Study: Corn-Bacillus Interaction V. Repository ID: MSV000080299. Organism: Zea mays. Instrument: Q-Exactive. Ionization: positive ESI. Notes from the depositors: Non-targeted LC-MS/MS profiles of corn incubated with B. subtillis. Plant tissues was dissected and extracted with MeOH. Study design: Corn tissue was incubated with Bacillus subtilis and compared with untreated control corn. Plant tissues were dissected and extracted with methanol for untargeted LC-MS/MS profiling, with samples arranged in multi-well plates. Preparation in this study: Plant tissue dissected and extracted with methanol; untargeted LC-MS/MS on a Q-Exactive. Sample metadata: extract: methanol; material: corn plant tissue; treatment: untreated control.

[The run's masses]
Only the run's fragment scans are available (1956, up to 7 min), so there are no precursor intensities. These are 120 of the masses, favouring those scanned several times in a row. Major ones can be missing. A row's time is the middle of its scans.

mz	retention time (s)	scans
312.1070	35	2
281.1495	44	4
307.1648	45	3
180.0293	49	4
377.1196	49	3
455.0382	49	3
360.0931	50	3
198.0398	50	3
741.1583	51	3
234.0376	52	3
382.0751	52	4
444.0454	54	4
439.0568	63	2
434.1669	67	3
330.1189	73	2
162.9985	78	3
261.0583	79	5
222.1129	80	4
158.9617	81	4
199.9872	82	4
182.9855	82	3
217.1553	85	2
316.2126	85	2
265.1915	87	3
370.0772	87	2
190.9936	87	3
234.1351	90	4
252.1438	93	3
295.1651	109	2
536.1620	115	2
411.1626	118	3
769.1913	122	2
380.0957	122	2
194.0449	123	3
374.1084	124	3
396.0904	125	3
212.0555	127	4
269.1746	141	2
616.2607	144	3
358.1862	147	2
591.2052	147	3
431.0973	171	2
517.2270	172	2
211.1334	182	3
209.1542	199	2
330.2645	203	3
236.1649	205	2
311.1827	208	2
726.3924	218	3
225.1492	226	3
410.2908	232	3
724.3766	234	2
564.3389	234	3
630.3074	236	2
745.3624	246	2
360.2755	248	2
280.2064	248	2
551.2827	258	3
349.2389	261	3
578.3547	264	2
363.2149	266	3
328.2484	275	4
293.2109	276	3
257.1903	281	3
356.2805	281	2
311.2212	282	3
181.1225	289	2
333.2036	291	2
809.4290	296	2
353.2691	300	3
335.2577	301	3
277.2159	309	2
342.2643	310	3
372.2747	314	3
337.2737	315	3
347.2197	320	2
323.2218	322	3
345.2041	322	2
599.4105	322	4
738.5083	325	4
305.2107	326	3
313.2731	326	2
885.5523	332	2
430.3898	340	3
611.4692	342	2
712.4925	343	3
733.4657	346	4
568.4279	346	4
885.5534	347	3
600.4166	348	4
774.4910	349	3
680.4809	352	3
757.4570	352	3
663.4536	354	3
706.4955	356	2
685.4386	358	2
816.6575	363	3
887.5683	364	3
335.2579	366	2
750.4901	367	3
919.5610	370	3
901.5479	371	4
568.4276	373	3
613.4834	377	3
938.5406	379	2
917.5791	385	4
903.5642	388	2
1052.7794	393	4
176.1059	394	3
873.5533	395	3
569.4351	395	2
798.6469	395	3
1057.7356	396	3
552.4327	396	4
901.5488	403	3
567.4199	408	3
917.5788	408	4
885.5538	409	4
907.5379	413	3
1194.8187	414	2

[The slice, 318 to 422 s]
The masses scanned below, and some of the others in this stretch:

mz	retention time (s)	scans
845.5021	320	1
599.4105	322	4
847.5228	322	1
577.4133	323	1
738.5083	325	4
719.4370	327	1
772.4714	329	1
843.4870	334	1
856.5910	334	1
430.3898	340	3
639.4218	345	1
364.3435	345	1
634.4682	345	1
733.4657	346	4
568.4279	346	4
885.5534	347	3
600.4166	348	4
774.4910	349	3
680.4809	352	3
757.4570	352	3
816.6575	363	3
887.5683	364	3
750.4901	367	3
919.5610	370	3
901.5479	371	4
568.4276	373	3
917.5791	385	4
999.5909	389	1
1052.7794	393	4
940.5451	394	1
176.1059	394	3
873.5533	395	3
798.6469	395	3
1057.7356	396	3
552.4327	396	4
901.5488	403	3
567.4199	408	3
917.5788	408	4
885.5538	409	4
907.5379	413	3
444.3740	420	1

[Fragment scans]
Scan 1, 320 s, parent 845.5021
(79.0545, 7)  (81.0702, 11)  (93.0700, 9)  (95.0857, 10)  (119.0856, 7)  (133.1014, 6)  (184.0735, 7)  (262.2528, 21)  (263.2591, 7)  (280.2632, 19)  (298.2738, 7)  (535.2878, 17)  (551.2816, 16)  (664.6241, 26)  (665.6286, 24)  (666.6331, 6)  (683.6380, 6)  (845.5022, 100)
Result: By mass alone: 119.0856 C9H11+, 95.0857 C7H11+, 93.0700 C7H9+, 81.0702 C6H9+, 79.0545 C6H7+.

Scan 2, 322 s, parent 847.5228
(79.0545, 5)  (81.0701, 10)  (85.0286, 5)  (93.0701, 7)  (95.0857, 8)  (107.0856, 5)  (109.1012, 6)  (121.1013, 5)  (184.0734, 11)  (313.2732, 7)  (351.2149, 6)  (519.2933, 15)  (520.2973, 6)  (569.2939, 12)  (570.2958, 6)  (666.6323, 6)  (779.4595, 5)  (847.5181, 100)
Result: Precursor loses C5H8 to 779.4595. By mass alone: 109.1012 C8H13+, 107.0856 C8H11+, 95.0857 C7H11+, 93.0701 C7H9+, 85.0286 C4H5O2+, 81.0701 C6H9+, 79.0545 C6H7+.

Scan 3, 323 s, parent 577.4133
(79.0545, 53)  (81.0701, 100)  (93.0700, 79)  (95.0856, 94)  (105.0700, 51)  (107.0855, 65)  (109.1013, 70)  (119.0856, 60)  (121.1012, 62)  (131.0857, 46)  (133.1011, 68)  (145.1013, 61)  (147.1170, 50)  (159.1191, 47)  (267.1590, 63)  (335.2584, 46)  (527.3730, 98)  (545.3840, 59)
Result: Likely formula C34H56O7 ([M+H]+, ion C34H57O7+). Confidence 0.73.
Assigned peaks:
- m/z 545.3840 C33H53O6+
- m/z 527.3730 C33H51O5+
- m/z 335.2584 C21H35O3+
- m/z 267.1590 C15H23O4+
- m/z 147.1170 C11H15+
- m/z 145.1013 C11H13+
- m/z 131.0857 C10H11+
- m/z 119.0856 C9H11+
- m/z 109.1013 C8H13+
- m/z 107.0855 C8H11+
- m/z 105.0700 C8H9+
- m/z 95.0856 C7H11+
- m/z 93.0700 C7H9+
- m/z 81.0701 C6H9+
- m/z 79.0545 C6H7+

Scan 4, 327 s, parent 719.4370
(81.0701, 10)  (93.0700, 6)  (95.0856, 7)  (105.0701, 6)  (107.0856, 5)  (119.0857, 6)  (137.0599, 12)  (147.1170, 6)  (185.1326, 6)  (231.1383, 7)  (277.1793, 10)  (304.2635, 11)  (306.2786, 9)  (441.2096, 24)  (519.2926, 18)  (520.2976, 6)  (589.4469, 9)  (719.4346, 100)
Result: By mass alone: 147.1170 C11H15+, 119.0857 C9H11+, 107.0856 C8H11+, 105.0701 C8H9+, 95.0856 C7H11+, 93.0700 C7H9+, 81.0701 C6H9+.

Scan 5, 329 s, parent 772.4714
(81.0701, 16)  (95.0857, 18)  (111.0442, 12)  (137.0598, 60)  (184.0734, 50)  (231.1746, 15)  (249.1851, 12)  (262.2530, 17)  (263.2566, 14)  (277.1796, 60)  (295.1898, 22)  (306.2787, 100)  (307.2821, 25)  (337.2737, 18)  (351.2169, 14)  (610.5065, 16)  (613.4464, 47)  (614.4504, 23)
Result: By mass alone: 111.0442 C6H7O2+, 95.0857 C7H11+, 81.0701 C6H9+.

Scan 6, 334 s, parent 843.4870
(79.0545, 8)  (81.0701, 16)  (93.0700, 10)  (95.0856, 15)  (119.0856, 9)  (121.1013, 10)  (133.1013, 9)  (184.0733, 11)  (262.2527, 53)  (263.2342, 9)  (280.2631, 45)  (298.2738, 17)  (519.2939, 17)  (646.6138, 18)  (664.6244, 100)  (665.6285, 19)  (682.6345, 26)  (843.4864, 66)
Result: By mass alone: 119.0856 C9H11+, 95.0856 C7H11+, 93.0700 C7H9+, 81.0701 C6H9+, 79.0545 C6H7+.

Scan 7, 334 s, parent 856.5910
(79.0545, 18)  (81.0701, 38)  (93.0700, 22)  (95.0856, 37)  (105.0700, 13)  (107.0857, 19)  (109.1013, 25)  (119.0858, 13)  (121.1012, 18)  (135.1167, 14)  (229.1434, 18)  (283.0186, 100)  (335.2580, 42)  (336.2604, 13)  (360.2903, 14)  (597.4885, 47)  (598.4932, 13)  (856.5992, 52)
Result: By mass alone: 135.1167 C10H15+, 119.0858 C9H11+, 109.1013 C8H13+, 107.0857 C8H11+, 105.0700 C8H9+, 95.0856 C7H11+, 93.0700 C7H9+, 81.0701 C6H9+, 79.0545 C6H7+.

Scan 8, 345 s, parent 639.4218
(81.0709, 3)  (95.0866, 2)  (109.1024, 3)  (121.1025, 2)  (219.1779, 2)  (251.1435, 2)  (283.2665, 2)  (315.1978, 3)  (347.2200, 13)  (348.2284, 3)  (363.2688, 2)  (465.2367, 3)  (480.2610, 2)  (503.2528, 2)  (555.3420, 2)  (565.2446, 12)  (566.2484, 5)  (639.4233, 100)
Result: Unknown.

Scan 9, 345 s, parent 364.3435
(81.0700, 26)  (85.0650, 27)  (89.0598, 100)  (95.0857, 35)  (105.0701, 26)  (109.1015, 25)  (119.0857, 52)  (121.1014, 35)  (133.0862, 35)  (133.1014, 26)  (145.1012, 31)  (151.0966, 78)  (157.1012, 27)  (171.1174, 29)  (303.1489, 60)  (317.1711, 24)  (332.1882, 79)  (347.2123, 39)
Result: The ion is C20H46NO4+. A better scan would help confirm this.

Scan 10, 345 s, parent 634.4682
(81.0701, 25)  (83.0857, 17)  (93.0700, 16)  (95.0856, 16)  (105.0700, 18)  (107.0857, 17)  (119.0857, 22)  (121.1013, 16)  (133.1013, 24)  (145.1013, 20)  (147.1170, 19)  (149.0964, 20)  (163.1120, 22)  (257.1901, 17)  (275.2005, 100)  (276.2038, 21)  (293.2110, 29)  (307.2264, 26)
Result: Tentative composition C37H64NO7+. Confidence 0.60.
Assigned peaks:
- m/z 307.2264 C19H31O3+
- m/z 293.2110 C18H29O3+
- m/z 275.2005 C18H27O2+
- m/z 257.1901 C18H25O+
- m/z 163.1120 C11H15O+
- m/z 149.0964 C10H13O+
- m/z 147.1170 C11H15+
- m/z 145.1013 C11H13+
- m/z 119.0857 C9H11+
- m/z 107.0857 C8H11+
- m/z 105.0700 C8H9+
- m/z 95.0856 C7H11+
- m/z 93.0700 C7H9+
- m/z 83.0857 C6H11+
- m/z 81.0701 C6H9+

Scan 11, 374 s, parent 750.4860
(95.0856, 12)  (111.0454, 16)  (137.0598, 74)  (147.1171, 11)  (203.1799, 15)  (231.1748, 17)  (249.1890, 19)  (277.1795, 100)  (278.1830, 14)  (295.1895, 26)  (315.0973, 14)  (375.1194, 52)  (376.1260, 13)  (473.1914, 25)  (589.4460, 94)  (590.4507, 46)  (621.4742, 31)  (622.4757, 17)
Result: By mass alone: 147.1171 C11H15+, 95.0856 C7H11+.

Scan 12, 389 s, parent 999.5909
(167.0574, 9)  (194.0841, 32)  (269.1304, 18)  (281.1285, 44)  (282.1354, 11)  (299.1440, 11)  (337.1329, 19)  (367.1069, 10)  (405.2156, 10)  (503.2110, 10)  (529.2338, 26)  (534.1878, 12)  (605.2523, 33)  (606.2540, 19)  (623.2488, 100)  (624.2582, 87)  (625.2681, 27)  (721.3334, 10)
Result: No confident match or formula.

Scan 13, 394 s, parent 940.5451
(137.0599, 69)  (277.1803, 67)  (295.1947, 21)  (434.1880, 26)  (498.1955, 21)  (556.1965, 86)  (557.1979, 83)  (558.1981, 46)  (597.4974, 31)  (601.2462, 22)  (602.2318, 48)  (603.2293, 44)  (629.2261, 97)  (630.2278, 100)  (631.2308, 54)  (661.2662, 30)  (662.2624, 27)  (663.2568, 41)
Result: No annotation.

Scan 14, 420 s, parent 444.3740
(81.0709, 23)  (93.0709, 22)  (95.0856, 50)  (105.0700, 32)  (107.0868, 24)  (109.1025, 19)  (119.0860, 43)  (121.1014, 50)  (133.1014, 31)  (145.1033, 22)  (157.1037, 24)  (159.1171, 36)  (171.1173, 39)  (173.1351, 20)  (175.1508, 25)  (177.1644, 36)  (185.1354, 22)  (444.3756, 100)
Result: By mass alone: 171.1173 C13H15+, 159.1171 C12H15+, 119.0860 C9H11+, 105.0700 C8H9+, 95.0856 C7H11+.

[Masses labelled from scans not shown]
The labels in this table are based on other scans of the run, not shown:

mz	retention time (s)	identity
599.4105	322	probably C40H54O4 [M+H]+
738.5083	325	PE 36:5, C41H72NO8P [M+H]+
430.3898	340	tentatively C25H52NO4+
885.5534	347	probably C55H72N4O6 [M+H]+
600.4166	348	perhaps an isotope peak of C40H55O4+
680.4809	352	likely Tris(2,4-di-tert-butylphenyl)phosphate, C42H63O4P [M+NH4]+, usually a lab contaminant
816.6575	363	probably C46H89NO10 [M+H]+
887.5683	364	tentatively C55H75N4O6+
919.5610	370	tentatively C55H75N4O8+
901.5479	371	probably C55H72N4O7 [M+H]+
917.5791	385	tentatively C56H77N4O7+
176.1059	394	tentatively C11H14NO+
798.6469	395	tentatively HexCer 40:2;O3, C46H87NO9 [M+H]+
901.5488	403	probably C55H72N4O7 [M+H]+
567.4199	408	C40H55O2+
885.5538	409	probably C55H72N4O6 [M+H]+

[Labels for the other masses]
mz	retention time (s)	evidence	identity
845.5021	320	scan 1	unassigned
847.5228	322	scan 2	unassigned
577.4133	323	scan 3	probably C34H56O7 [M+H]+
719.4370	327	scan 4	unassigned
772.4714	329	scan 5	unassigned
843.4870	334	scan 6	unassigned
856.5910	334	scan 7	unassigned
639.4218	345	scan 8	unassigned
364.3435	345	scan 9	probably C20H46NO4+
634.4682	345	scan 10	tentatively C37H64NO7+
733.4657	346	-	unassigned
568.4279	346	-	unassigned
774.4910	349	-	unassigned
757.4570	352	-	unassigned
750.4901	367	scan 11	unassigned
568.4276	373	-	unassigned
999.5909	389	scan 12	unassigned
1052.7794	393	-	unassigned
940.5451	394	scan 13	unassigned
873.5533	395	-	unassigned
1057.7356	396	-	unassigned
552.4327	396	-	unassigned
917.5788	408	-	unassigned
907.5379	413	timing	probably [M+Na]+ of the molecule that gives 885.5538 (C55H72N4O6)
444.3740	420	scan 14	unassigned

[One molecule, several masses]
- At 409 s, 2 masses probably come from one molecule, C55H72N4O6: 885.5538 [M+H]+ and 907.5379 [M+Na]+.